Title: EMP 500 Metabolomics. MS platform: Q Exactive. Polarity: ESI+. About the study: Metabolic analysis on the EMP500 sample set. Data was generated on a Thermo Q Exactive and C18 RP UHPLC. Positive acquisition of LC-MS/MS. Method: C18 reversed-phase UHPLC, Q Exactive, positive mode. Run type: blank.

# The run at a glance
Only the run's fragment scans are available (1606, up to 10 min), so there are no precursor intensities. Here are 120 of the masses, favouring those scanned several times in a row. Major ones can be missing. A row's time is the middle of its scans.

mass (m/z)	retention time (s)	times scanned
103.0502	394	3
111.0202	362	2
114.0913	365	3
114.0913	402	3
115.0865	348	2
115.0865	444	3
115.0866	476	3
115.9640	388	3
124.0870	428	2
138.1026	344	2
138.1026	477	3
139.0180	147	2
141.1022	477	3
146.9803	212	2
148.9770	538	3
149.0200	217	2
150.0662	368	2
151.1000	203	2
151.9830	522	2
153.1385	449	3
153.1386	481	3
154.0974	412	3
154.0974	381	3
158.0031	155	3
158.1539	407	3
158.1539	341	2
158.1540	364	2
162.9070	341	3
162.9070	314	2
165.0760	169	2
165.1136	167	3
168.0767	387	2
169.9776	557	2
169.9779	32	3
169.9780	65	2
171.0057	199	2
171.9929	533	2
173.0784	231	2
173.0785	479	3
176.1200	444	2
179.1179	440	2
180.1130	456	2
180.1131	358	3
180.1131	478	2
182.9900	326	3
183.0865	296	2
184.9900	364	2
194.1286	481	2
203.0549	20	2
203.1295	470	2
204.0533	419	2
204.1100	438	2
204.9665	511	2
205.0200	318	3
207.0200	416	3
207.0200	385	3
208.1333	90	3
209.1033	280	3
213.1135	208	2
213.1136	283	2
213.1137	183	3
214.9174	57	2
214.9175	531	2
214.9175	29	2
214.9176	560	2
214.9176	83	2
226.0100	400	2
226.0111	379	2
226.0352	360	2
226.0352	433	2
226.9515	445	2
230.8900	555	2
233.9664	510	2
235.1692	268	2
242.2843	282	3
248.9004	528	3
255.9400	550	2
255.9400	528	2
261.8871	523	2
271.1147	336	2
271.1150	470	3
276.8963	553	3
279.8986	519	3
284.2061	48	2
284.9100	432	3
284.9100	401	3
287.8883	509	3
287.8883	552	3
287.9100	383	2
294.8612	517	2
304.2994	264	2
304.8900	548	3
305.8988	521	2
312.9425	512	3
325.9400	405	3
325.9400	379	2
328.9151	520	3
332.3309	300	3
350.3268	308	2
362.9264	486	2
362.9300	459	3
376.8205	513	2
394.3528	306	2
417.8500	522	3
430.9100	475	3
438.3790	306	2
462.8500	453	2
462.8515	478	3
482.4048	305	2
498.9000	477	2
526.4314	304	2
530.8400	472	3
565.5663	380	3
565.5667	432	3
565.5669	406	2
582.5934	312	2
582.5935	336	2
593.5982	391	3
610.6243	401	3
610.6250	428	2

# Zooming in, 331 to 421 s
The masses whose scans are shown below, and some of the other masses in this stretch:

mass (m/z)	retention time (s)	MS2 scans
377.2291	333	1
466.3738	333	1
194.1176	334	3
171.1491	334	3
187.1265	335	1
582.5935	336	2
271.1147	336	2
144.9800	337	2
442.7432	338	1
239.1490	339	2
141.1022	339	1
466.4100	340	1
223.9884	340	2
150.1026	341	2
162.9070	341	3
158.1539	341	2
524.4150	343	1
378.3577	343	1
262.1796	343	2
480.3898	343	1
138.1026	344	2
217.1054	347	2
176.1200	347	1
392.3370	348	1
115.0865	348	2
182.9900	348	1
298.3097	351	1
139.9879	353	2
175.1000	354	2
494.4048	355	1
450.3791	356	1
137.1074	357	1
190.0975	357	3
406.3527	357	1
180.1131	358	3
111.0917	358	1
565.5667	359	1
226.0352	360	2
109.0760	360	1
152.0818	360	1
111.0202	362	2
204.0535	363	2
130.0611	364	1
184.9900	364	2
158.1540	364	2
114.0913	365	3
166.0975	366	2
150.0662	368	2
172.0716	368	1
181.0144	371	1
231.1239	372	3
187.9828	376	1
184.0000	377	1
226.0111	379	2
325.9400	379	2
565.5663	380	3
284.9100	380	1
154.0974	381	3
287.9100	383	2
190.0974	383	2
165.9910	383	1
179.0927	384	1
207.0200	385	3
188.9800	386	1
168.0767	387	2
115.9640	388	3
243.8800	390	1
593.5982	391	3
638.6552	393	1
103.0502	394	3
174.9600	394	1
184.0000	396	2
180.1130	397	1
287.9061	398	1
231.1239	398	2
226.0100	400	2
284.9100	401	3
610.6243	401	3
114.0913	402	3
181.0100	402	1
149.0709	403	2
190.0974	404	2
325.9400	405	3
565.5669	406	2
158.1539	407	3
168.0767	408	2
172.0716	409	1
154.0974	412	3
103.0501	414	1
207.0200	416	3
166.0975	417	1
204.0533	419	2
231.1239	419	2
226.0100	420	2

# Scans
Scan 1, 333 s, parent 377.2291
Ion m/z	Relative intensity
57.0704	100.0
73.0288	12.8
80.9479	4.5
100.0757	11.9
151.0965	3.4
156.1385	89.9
Ranked ion formulas (unconfirmed): C17H33N2O7+ 0.14. By mass alone: 156.1385 C9H18NO+, 73.0288 C3H5O2+, 57.0704 C4H9+.

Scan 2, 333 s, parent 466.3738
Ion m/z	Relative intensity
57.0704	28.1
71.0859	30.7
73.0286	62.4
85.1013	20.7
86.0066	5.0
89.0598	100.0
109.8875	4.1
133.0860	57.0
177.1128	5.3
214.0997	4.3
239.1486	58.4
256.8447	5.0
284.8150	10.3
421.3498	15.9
C24H52NO7+; most likely C24H48O7 as [M+NH4]+. No structure assigned. Estimated probability 0.90.
Peaks: 239.1486 C10H23O6+; 85.1013 C6H13+; 73.0286 C3H5O2+; 71.0859 C5H11+; 57.0704 C4H9+
Ranked candidates for C24H48O7 [M+NH4]+: CCCCCCCCCCCCCC(=O)OCCOCCOCCOCCOCCO (0.07); CCCCCCCCCCCCCOCCOCCOCCOCCOCCOC=O (in silico) (0.07); CCCCCCCCCCCCOCCOCCOCCOCCOCCOC(C)=O (0.04); other (0.82)

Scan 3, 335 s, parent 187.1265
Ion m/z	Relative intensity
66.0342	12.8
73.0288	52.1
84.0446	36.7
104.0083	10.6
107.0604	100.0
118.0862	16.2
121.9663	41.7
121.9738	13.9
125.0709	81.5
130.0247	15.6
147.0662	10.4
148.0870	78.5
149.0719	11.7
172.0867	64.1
Unknown.

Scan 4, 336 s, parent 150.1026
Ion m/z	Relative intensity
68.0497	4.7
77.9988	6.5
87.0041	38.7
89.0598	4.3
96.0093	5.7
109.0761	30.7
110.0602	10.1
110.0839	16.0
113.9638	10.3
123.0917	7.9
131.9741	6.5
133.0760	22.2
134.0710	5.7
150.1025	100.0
Composition C8H12N3+; not identified further. This scan alone may not settle the call. Estimated probability 0.98.
Peaks: 150.1025 C8H12N3+ precursor; 134.0710 C7H8N3+ (CH4 lost); 133.0760 C8H9N2+ (NH3 lost); 123.0917 C7H11N2+ (HCN lost); 109.0761 C6H9N2+ (C2H3N lost); 68.0497 C4H6N+ (C4H6N2 lost)

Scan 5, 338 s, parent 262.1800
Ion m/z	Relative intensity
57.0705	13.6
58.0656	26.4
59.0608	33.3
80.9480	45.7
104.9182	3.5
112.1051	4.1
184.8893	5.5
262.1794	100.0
By mass alone: 59.0608 C2H7N2+, 58.0656 C3H8N+, 57.0705 C4H9+.

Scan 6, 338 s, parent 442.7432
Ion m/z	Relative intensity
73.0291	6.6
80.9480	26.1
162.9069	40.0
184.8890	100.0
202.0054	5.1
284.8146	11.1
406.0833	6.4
Likely inorganic or metal-containing ion. Estimated probability 0.80.

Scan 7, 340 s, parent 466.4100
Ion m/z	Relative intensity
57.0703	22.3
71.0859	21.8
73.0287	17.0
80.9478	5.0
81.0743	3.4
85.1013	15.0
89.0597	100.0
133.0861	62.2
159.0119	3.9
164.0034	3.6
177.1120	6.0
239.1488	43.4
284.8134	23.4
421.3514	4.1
[M+NH4]+ of C25H52O6; a weak lead is CCCCCCCCCCCCCCCOCCOCCOCCOCCOCCO or something close to it. Estimated probability 0.57.
Peaks: 421.3514 C23H49O6+ (C2H7N lost); 239.1488 C10H23O6+; 85.1013 C6H13+; 73.0287 C3H5O2+; 71.0859 C5H11+; 57.0703 C4H9+

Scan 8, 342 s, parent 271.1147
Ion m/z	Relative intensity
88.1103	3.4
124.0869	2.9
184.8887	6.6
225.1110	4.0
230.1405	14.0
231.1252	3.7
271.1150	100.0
Likely inorganic or metal-containing ion. This scan alone may not settle the call. Estimated probability 0.78.

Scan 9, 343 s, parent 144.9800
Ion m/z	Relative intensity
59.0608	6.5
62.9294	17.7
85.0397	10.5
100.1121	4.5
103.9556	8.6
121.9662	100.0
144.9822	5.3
Likely inorganic or metal-containing ion. This scan alone may not settle the call. Estimated probability 0.77.

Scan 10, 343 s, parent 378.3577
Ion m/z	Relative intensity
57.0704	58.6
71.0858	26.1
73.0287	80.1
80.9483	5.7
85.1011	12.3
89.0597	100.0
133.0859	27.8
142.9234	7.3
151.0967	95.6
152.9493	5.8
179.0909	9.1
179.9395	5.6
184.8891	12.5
[M+NH4]+ of C21H44O4; a weak lead is 2-[2-(2-pentadecoxyethoxy)ethoxy]ethanol, CCCCCCCCCCCCCCCOCCOCCOCCO or something close to it. Estimated probability 0.70.
Peaks: 151.0967 C6H15O4+; 85.1011 C6H13+; 73.0287 C3H5O2+; 71.0858 C5H11+; 57.0704 C4H9+

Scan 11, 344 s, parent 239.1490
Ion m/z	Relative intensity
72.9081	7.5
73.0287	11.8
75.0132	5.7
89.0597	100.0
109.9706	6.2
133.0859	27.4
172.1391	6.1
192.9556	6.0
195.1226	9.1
[M+H]+ of C10H22O6, probably pentaethylene glycol, OCCOCCOCCOCCOCCO. Estimated probability 0.88.
Peaks: 195.1226 C8H19O5+ (C2H4O lost); 133.0859 C6H13O3+ (*CCOCCOCCO); 89.0597 C4H9O2+ (*CCOCCO); 73.0287 C3H5O2+
Ranked candidates for C10H22O6 [M+H]+: pentaethylene glycol, OCCOCCOCCOCCOCCO (0.88); other (0.12)

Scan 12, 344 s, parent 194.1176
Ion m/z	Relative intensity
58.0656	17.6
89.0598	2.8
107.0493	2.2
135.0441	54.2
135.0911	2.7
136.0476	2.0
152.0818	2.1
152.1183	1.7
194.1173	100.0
C11H16NO2+; most likely C11H16NO2 as [M]+. No structure assigned. Estimated probability 0.87.
Peaks: 194.1173 C11H16NO2+ precursor; 135.0441 C8H7O2+ (C3H9N lost); 107.0493 C7H7O+ (C4H9NO lost); 58.0656 C3H8N+ (C8H8O2 lost)
Ranked candidates for C11H16NO2 [M]+: (4-carboxyphenyl)methyl-trimethylazanium, C[N+](C)(C)Cc1ccc(C(=O)O)cc1 (0.57); (3-carboxyphenyl)methyl-trimethylazanium, C[N+](C)(C)Cc1cccc(C(=O)O)c1 (0.06); other (0.37)

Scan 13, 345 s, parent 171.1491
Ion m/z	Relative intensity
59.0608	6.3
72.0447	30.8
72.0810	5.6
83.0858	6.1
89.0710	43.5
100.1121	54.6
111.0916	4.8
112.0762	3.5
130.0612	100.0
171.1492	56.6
C9H19N2O+; most likely C9H18N2O as [M+H]+. No structure assigned. Estimated probability 0.90.
Peaks: 171.1492 C9H19N2O+ precursor; 111.0916 C6H11N2+ (C3H8O lost); 100.1121 C6H14N+ (C3H5NO lost); 89.0710 C3H9N2O+ (C6H10 lost); 83.0858 C6H11+ (C3H8N2O lost); 72.0810 C4H10N+ (C5H9NO lost); 72.0447 C3H6NO+ (C6H13N lost); 59.0608 C2H7N2+ (C7H12O lost)
Ranked candidates for C9H18N2O [M+H]+: 3-amino-N-cyclohexylpropanamide, NCCC(=O)NC1CCCCC1 (0.21); 3-amino-N-(1-methylcyclopentyl)propanamide, CC1(NC(=O)CCN)CCCC1 (0.05); 2-amino-N-cyclohexylpropanamide, CC(N)C(=O)NC1CCCCC1 (0.03); 3-Cyclohexyl-1,1-dimethylurea, CN(C)C(=O)NC1CCCCC1 (0.03); other (0.68)

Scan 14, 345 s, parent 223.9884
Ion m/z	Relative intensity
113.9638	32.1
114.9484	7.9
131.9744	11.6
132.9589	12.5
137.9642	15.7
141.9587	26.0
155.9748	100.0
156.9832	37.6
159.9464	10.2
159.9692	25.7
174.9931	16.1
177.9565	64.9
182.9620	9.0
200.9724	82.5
Likely inorganic or metal-containing ion. Estimated probability 0.80.

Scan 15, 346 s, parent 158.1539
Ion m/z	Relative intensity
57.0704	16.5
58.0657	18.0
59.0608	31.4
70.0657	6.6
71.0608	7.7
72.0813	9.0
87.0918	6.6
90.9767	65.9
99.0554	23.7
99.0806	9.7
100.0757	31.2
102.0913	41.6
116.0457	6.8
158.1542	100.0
Composition C9H20NO+; not identified further.

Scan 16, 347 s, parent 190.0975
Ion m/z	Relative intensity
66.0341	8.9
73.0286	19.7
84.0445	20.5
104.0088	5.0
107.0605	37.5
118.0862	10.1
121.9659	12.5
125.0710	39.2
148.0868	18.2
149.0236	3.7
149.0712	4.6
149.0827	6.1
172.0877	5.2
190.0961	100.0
C10H12N3O+; most likely C10H11N3O as [M+H]+. No structure assigned. Estimated probability 0.72.
Peaks: 190.0961 C10H12N3O+ precursor; 172.0877 C10H10N3+ (H2O lost); 149.0827 C9H11NO+•; 149.0712 C8H9N2O+ (C2H3N lost); 148.0868 C8H10N3+ (C2H2O lost); 125.0710 C6H9N2O+ (C4H3N lost); 107.0605 C6H7N2+ (C4H5NO lost); 84.0445 C4H6NO+ (C6H6N2 lost); 66.0341 C4H4N+ (C6H8N2O lost)
Ranked candidates for C10H11N3O [M+H]+: Cc1cc(C)n2c(=O)cc(C)nc2n1 (in silico) (0.12); other (0.88)

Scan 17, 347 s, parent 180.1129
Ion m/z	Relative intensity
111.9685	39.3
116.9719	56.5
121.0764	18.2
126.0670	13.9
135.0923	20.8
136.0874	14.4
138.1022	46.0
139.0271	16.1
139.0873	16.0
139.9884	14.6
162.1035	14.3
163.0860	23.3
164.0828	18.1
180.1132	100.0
Ion formula probably C9H14N3O+. This scan alone may not settle the call. Estimated probability 0.73.
Peaks: 180.1132 C9H14N3O+ precursor; 164.0828 C8H10N3O+ (CH4 lost); 163.0860 C9H11N2O+ (NH3 lost); 162.1035 C9H12N3+ (H2O lost); 139.0873 C7H11N2O+ (C2H3N lost); 138.1022 C7H12N3+ (C2H2O lost); 136.0874 C7H10N3+ (C2H4O lost); 135.0923 C8H11N2+ (CH3NO lost); 126.0670 C5H8N3O+ (C4H6 lost); 121.0764 C7H9N2+ (C2H5NO lost)

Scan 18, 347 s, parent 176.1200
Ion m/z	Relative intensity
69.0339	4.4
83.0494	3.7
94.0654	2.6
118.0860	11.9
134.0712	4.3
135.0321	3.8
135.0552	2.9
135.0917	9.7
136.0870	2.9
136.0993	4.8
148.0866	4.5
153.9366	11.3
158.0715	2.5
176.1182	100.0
Ion formula probably C10H14N3+.

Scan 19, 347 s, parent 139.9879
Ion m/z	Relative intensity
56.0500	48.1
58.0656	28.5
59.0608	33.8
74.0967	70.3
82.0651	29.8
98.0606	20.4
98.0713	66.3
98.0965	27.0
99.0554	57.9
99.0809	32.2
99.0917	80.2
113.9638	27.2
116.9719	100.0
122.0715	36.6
Not annotated.

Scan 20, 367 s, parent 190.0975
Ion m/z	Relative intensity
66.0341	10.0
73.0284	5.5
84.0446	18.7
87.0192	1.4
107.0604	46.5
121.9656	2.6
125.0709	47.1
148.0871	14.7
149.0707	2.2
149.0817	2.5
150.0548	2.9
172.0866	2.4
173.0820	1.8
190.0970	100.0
C10H12N3O+; most likely C10H11N3O as [M+H]+. No structure assigned. Estimated probability 0.71.
Peaks: 190.0970 C10H12N3O+ precursor; 172.0866 C10H10N3+ (H2O lost); 149.0707 C8H9N2O+ (C2H3N lost); 148.0871 C8H10N3+ (C2H2O lost); 125.0709 C6H9N2O+ (C4H3N lost); 107.0604 C6H7N2+ (C4H5NO lost); 84.0446 C4H6NO+ (C6H6N2 lost); 66.0341 C4H4N+ (C6H8N2O lost)
Ranked candidates for C10H11N3O [M+H]+: Cc1cc(C)n2c(=O)cc(C)nc2n1 (in silico) (0.12); other (0.88)

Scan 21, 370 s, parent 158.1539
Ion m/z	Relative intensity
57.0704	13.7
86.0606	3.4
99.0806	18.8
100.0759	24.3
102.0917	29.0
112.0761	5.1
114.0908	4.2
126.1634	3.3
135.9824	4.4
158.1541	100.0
C9H20NO+; most likely C9H19NO as [M+H]+. No structure assigned. Estimated probability 0.91.
Peaks: 158.1541 C9H20NO+ precursor; 114.0908 C6H12NO+ (C3H8 lost); 102.0917 C5H12NO+ (C4H8 lost); 100.0759 C5H10NO+ (C4H10 lost); 99.0806 C6H11O+ (C3H9N lost); 86.0606 C4H8NO+ (C5H12 lost); 57.0704 C4H9+ (C5H11NO lost)
Ranked candidates for C9H19NO [M+H]+: N,N-dibutylformamide, CCCCN(C=O)CCCC (0.08); N-heptylacetamide, CCCCCCCNC(C)=O (0.05); 3-methyl-N-propylpentanamide, CCCNC(=O)CC(C)CC (0.05); other (0.82)

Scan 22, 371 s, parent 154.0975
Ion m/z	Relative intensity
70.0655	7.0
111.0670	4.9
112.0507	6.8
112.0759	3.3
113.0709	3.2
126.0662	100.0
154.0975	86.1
Composition C7H12N3O+; not identified further. Estimated probability 1.00.
Peaks: 154.0975 C7H12N3O+ precursor; 126.0662 C5H8N3O+ (C2H4 lost); 112.0507 C4H6N3O+ (C3H6 lost); 70.0655 C4H8N+ (C3H4N2O lost)

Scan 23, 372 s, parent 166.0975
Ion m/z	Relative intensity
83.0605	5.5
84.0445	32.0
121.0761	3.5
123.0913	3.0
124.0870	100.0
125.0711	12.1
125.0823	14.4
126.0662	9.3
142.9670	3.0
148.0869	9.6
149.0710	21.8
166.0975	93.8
Composition C8H12N3O+; not identified further. Estimated probability 1.00.
Peaks: 166.0975 C8H12N3O+ precursor; 149.0710 C8H9N2O+ (NH3 lost); 148.0869 C8H10N3+ (H2O lost); 126.0662 C5H8N3O+ (C3H4 lost); 125.0711 C6H9N2O+ (C2H3N lost); 124.0870 C6H10N3+ (C2H2O lost); 84.0445 C4H6NO+ (C4H6N2 lost); 83.0605 C4H7N2+ (C4H5NO lost)

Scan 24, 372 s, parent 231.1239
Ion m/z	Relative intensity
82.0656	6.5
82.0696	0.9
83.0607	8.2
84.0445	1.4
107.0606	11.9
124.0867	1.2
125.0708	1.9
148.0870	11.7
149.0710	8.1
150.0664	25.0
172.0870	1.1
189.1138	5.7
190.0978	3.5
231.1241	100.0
C12H15N4O+; most likely C12H14N4O as [M+H]+. No structure assigned. Estimated probability 0.93.
Peaks: 231.1241 C12H15N4O+ precursor; 190.0978 C10H12N3O+ (C2H3N lost); 189.1138 C10H13N4+ (C2H2O lost); 172.0870 C10H10N3+ (C2H5NO lost); 150.0664 C7H8N3O+ (C5H7N lost); 149.0710 C8H9N2O+ (C4H6N2 lost); 148.0870 C8H10N3+ (C4H5NO lost); 125.0708 C6H9N2O+ (C6H6N2 lost); 124.0867 C6H10N3+ (C6H5NO lost); 107.0606 C6H7N2+ (C6H8N2O lost); 84.0445 C4H6NO+ (C8H9N3 lost); 83.0607 C4H7N2+ (C8H8N2O lost); 82.0656 C5H8N+ (C7H7N3O lost)
Ranked candidates for C12H14N4O [M+H]+: Cc1cc(-n2c(C)nc(C)cc2=O)nc(C)n1 (in silico) (0.06); Cc1cc(N2N=C(C3CC3)CC2=O)nc(C)n1 (0.04); other (0.90)

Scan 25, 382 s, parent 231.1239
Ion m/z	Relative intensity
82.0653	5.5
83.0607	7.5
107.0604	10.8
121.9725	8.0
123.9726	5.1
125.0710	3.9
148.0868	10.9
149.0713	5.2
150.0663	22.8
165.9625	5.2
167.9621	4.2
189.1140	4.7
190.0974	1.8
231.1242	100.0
C12H15N4O+; most likely C12H14N4O as [M+H]+. No structure assigned. Estimated probability 0.95.
Peaks: 231.1242 C12H15N4O+ precursor; 190.0974 C10H12N3O+ (C2H3N lost); 189.1140 C10H13N4+ (C2H2O lost); 150.0663 C7H8N3O+ (C5H7N lost); 149.0713 C8H9N2O+ (C4H6N2 lost); 148.0868 C8H10N3+ (C4H5NO lost); 125.0710 C6H9N2O+ (C6H6N2 lost); 107.0604 C6H7N2+ (C6H8N2O lost); 83.0607 C4H7N2+ (C8H8N2O lost); 82.0653 C5H8N+ (C7H7N3O lost)
Ranked candidates for C12H14N4O [M+H]+: Cc1cc(-n2c(C)nc(C)cc2=O)nc(C)n1 (in silico) (0.06); Cc1cc(N2N=C(C3CC3)CC2=O)nc(C)n1 (0.04); other (0.90)

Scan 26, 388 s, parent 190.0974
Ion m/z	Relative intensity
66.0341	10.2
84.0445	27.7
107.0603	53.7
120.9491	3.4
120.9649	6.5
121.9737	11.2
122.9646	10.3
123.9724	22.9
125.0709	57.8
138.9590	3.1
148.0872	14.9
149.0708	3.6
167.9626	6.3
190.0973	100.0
C10H12N3O+; most likely C10H11N3O as [M+H]+. No structure assigned. Estimated probability 0.92.
Peaks: 190.0973 C10H12N3O+ precursor; 149.0708 C8H9N2O+ (C2H3N lost); 148.0872 C8H10N3+ (C2H2O lost); 125.0709 C6H9N2O+ (C4H3N lost); 107.0603 C6H7N2+ (C4H5NO lost); 84.0445 C4H6NO+ (C6H6N2 lost); 66.0341 C4H4N+ (C6H8N2O lost)
Ranked candidates for C10H11N3O [M+H]+: Cc1cc(C)n2c(=O)cc(C)nc2n1 (in silico) (0.20); other (0.80)

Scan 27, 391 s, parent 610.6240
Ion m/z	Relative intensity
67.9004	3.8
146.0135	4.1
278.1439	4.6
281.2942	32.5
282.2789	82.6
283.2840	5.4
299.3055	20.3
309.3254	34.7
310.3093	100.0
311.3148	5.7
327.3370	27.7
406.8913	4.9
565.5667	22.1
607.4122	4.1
Composition C38H80N3O2+; not identified further. Another ion of the same compound would help confirm this. Estimated probability 0.97.
Peaks: 565.5667 C36H73N2O2+ (C2H7N lost); 327.3370 C20H43N2O+; 310.3093 C20H40NO+; 309.3254 C20H41N2+; 299.3055 C18H39N2O+; 282.2789 C18H36NO+; 281.2942 C18H37N2+

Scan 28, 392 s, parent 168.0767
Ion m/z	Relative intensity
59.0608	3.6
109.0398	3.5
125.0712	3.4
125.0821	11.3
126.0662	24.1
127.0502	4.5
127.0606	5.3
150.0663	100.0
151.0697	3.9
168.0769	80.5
C7H10N3O2+; most likely C7H9N3O2 as [M+H]+. No structure assigned. Estimated probability 0.97.
Peaks: 168.0769 C7H10N3O2+ precursor; 150.0663 C7H8N3O+ (H2O lost); 127.0502 C5H7N2O2+ (C2H3N lost); 126.0662 C5H8N3O+ (C2H2O lost)
Ranked candidates for C7H9N3O2 [M+H]+: N-(6-methoxypyrimidin-4-yl)acetamide, COc1cc(NC(C)=O)ncn1 (0.06); CC(=O)c1c(N)nc(C)[nH]c1=O (in silico) (0.04); N-(2-methyl-6-oxo-1H-pyrimidin-4-yl)acetamide, CC(=O)Nc1cc(=O)[nH]c(C)n1 (in silico) (0.03); other (0.87)

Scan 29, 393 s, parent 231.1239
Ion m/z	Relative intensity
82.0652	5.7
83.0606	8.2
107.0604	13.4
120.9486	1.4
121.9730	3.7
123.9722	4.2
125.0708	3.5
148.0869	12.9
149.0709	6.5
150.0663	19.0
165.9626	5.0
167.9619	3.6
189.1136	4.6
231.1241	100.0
C12H15N4O+; most likely C12H14N4O as [M+H]+. No structure assigned. Estimated probability 0.95.
Peaks: 231.1241 C12H15N4O+ precursor; 189.1136 C10H13N4+ (C2H2O lost); 150.0663 C7H8N3O+ (C5H7N lost); 149.0709 C8H9N2O+ (C4H6N2 lost); 148.0869 C8H10N3+ (C4H5NO lost); 125.0708 C6H9N2O+ (C6H6N2 lost); 107.0604 C6H7N2+ (C6H8N2O lost); 83.0606 C4H7N2+ (C8H8N2O lost); 82.0652 C5H8N+ (C7H7N3O lost)
Ranked candidates for C12H14N4O [M+H]+: Cc1cc(-n2c(C)nc(C)cc2=O)nc(C)n1 (in silico) (0.06); Cc1cc(N2N=C(C3CC3)CC2=O)nc(C)n1 (0.04); other (0.90)

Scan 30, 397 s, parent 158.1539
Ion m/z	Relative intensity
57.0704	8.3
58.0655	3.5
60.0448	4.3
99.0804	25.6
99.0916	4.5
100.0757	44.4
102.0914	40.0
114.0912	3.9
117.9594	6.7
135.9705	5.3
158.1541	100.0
C9H20NO+; most likely C9H19NO as [M+H]+. No structure assigned. Estimated probability 0.94.
Peaks: 158.1541 C9H20NO+ precursor; 114.0912 C6H12NO+ (C3H8 lost); 102.0914 C5H12NO+ (C4H8 lost); 100.0757 C5H10NO+ (C4H10 lost); 99.0804 C6H11O+ (C3H9N lost); 60.0448 C2H6NO+ (C7H14 lost); 58.0655 C3H8N+ (C6H12O lost); 57.0704 C4H9+ (C5H11NO lost)
Ranked candidates for C9H19NO [M+H]+: N,N-dibutylformamide, CCCCN(C=O)CCCC (0.08); N-heptylacetamide, CCCCCCCNC(C)=O (0.05); 3-methyl-N-propylpentanamide, CCCNC(=O)CC(C)CC (0.05); other (0.82)

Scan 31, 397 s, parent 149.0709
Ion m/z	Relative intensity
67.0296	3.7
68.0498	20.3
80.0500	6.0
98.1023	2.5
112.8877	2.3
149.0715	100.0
C8H9N2O+; most likely C8H8N2O as [M+H]+. No structure assigned. Estimated probability 0.91.
Peaks: 149.0715 C8H9N2O+ precursor; 80.0500 C5H6N+ (C3H3NO lost); 68.0498 C4H6N+ (C4H3NO lost); 67.0296 C3H3N2+ (C5H6O lost)
Ranked candidates for C8H8N2O [M+H]+: 1-pyrrol-1-yl-3H-pyrrol-2-one, O=C1CC=CN1n1cccc1 (0.28); 3-(pyrrol-1-ylmethyl)-1,2-oxazole, c1ccn(Cc2ccon2)c1 (0.09); 5-pyrrol-1-yl-1,3-dihydropyrrol-2-one, O=C1CC=C(n2cccc2)N1 (0.06); other (0.57)

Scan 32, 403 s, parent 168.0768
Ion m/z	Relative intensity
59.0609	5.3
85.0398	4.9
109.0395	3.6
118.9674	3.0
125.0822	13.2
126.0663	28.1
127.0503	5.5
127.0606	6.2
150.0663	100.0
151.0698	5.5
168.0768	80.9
C7H10N3O2+; most likely C7H9N3O2 as [M+H]+. No structure assigned. Estimated probability 0.96.
Peaks: 168.0768 C7H10N3O2+ precursor; 150.0663 C7H8N3O+ (H2O lost); 127.0503 C5H7N2O2+ (C2H3N lost); 126.0663 C5H8N3O+ (C2H2O lost); 85.0398 C3H5N2O+ (C4H5NO lost); 59.0609 C2H7N2+ (C5H3NO2 lost)
Ranked candidates for C7H9N3O2 [M+H]+: N-(6-methoxypyrimidin-4-yl)acetamide, COc1cc(NC(C)=O)ncn1 (0.06); CC(=O)c1c(N)nc(C)[nH]c1=O (in silico) (0.04); N-(2-methyl-6-oxo-1H-pyrimidin-4-yl)acetamide, CC(=O)Nc1cc(=O)[nH]c(C)n1 (in silico) (0.03); other (0.87)

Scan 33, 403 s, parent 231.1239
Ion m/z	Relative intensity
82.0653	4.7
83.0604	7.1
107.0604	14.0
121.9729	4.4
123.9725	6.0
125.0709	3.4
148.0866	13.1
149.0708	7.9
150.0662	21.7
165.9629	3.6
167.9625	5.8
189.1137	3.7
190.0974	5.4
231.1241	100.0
C12H15N4O+; most likely C12H14N4O as [M+H]+. No structure assigned. Estimated probability 0.95.
Peaks: 231.1241 C12H15N4O+ precursor; 190.0974 C10H12N3O+ (C2H3N lost); 189.1137 C10H13N4+ (C2H2O lost); 150.0662 C7H8N3O+ (C5H7N lost); 149.0708 C8H9N2O+ (C4H6N2 lost); 148.0866 C8H10N3+ (C4H5NO lost); 125.0709 C6H9N2O+ (C6H6N2 lost); 107.0604 C6H7N2+ (C6H8N2O lost); 83.0604 C4H7N2+ (C8H8N2O lost); 82.0653 C5H8N+ (C7H7N3O lost)
Ranked candidates for C12H14N4O [M+H]+: Cc1cc(-n2c(C)nc(C)cc2=O)nc(C)n1 (in silico) (0.06); Cc1cc(N2N=C(C3CC3)CC2=O)nc(C)n1 (0.04); other (0.90)

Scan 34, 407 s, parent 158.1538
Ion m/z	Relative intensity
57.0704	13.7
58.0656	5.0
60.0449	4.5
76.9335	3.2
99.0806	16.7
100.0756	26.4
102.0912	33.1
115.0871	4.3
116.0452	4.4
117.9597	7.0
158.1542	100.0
C9H20NO+; most likely C9H19NO as [M+H]+. No structure assigned. Estimated probability 0.93.
Peaks: 158.1542 C9H20NO+ precursor; 102.0912 C5H12NO+ (C4H8 lost); 100.0756 C5H10NO+ (C4H10 lost); 99.0806 C6H11O+ (C3H9N lost); 60.0449 C2H6NO+ (C7H14 lost); 58.0656 C3H8N+ (C6H12O lost); 57.0704 C4H9+ (C5H11NO lost)
Ranked candidates for C9H19NO [M+H]+: N,N-dibutylformamide, CCCCN(C=O)CCCC (0.08); N-heptylacetamide, CCCCCCCNC(C)=O (0.05); 3-methyl-N-propylpentanamide, CCCNC(=O)CC(C)CC (0.05); other (0.82)

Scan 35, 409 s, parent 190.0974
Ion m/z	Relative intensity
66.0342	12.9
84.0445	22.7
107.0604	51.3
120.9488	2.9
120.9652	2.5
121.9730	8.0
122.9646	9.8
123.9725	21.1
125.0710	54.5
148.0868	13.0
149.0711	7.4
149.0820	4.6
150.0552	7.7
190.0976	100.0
C10H12N3O+; most likely C10H11N3O as [M+H]+. No structure assigned. Estimated probability 0.92.
Peaks: 190.0976 C10H12N3O+ precursor; 149.0711 C8H9N2O+ (C2H3N lost); 148.0868 C8H10N3+ (C2H2O lost); 125.0710 C6H9N2O+ (C4H3N lost); 107.0604 C6H7N2+ (C4H5NO lost); 84.0445 C4H6NO+ (C6H6N2 lost); 66.0342 C4H4N+ (C6H8N2O lost)
Ranked candidates for C10H11N3O [M+H]+: Cc1cc(C)n2c(=O)cc(C)nc2n1 (in silico) (0.20); other (0.80)

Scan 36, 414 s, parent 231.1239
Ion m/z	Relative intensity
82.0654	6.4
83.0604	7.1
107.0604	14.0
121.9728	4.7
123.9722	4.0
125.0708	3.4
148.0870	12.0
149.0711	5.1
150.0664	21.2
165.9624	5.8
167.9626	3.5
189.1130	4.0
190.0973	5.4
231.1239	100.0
C12H15N4O+; most likely C12H14N4O as [M+H]+. No structure assigned. Estimated probability 0.95.
Peaks: 231.1239 C12H15N4O+ precursor; 190.0973 C10H12N3O+ (C2H3N lost); 189.1130 C10H13N4+ (C2H2O lost); 150.0664 C7H8N3O+ (C5H7N lost); 149.0711 C8H9N2O+ (C4H6N2 lost); 148.0870 C8H10N3+ (C4H5NO lost); 125.0708 C6H9N2O+ (C6H6N2 lost); 107.0604 C6H7N2+ (C6H8N2O lost); 83.0604 C4H7N2+ (C8H8N2O lost); 82.0654 C5H8N+ (C7H7N3O lost)
Ranked candidates for C12H14N4O [M+H]+: Cc1cc(-n2c(C)nc(C)cc2=O)nc(C)n1 (in silico) (0.06); Cc1cc(N2N=C(C3CC3)CC2=O)nc(C)n1 (0.04); other (0.90)

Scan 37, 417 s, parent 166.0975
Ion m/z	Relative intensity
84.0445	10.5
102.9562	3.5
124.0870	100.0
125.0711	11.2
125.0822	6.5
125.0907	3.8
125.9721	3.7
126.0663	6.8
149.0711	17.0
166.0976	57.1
Composition C8H12N3O+; not identified further. Estimated probability 1.00.
Peaks: 166.0976 C8H12N3O+ precursor; 149.0711 C8H9N2O+ (NH3 lost); 126.0663 C5H8N3O+ (C3H4 lost); 125.0711 C6H9N2O+ (C2H3N lost); 124.0870 C6H10N3+ (C2H2O lost); 84.0445 C4H6NO+ (C4H6N2 lost)

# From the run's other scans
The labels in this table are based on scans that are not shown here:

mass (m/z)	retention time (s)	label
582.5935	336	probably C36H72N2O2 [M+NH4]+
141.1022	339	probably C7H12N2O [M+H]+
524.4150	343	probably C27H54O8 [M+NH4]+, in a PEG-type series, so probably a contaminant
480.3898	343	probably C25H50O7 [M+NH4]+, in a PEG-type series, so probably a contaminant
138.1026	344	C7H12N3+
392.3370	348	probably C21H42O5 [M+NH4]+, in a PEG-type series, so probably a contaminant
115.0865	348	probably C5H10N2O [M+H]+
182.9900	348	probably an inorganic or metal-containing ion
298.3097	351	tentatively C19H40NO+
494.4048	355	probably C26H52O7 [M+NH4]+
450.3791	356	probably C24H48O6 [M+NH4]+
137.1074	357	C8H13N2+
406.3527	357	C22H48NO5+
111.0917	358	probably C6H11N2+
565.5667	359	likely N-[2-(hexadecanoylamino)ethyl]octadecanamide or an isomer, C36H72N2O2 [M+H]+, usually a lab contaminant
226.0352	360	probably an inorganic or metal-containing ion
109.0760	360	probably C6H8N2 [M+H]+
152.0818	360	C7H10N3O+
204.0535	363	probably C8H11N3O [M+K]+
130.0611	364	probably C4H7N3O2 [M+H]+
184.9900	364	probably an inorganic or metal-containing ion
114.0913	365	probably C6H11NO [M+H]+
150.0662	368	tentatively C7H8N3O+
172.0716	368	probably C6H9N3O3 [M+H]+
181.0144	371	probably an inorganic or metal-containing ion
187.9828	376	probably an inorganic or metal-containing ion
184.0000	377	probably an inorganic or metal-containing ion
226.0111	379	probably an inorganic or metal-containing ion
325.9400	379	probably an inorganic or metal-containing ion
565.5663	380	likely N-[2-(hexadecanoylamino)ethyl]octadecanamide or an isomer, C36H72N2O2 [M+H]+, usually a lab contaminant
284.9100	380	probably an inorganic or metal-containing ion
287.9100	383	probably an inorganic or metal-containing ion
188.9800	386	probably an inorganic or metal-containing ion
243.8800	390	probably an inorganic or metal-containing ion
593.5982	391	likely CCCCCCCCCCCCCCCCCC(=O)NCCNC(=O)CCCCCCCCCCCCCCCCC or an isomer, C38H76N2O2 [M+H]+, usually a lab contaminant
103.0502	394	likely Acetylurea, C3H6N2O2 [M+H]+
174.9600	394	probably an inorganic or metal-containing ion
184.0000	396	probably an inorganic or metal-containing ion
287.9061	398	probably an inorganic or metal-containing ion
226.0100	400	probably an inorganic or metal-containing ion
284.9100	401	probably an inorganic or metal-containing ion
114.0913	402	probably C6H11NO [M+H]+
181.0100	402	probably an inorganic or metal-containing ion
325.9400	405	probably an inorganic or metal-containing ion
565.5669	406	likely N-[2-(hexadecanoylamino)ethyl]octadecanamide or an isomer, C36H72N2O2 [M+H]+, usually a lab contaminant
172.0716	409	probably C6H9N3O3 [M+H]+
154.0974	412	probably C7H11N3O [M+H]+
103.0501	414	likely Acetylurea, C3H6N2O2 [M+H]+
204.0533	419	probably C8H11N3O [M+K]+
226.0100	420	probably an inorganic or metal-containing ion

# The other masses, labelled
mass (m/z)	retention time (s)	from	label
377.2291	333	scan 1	no label
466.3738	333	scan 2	probably C24H48O7 [M+NH4]+
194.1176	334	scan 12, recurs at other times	probably C11H16NO2 [M]+ (perhaps background, or a peak's tail)
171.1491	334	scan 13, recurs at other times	probably C9H18N2O [M+H]+ (perhaps background, or a peak's tail)
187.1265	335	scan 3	no label
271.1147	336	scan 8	probably an inorganic or metal-containing ion
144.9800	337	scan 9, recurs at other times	probably an inorganic or metal-containing ion (perhaps background, or a peak's tail)
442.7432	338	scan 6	probably an inorganic or metal-containing ion
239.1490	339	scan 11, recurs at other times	likely pentaethylene glycol, C10H22O6 [M+H]+, usually a lab contaminant (perhaps background, or a peak's tail)
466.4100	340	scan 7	tentatively CCCCCCCCCCCCCCCOCCOCCOCCOCCOCCO or an isomer, C25H52O6 [M+NH4]+, usually a lab contaminant
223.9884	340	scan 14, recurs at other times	probably an inorganic or metal-containing ion (perhaps background, or a peak's tail)
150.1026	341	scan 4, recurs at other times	probably C8H12N3+ (perhaps background, or a peak's tail)
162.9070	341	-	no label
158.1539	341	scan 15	probably C9H20NO+
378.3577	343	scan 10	tentatively 2-[2-(2-pentadecoxyethoxy)ethoxy]ethanol or an isomer, C21H44O4 [M+NH4]+, usually a lab contaminant
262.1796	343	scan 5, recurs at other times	no label (perhaps background, or a peak's tail)
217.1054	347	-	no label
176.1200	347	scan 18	tentatively C10H14N3+
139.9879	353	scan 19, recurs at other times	no label (perhaps background, or a peak's tail)
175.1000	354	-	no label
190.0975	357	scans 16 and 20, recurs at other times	probably C10H11N3O [M+H]+ (perhaps background, or a peak's tail)
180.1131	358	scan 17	tentatively C9H14N3O+
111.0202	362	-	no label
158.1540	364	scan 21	probably C9H19NO [M+H]+
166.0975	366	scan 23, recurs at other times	C8H12N3O+ (perhaps background, or a peak's tail)
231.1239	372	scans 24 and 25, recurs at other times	probably C12H14N4O [M+H]+ (perhaps background, or a peak's tail)
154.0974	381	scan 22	C7H12N3O+
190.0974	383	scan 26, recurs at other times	probably C10H11N3O [M+H]+ (perhaps background, or a peak's tail)
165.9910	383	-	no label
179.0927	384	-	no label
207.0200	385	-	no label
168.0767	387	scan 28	probably C7H9N3O2 [M+H]+
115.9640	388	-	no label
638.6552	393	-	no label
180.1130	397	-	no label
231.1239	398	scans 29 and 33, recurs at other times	probably C12H14N4O [M+H]+ (perhaps background, or a peak's tail)
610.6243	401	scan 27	probably C38H80N3O2+
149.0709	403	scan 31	probably C8H8N2O [M+H]+
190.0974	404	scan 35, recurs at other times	probably C10H11N3O [M+H]+ (perhaps background, or a peak's tail)
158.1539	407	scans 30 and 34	probably C9H19NO [M+H]+
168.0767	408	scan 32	probably C7H9N3O2 [M+H]+
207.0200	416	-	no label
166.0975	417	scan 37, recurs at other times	C8H12N3O+ (perhaps background, or a peak's tail)
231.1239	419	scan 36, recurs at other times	probably C12H14N4O [M+H]+ (perhaps background, or a peak's tail)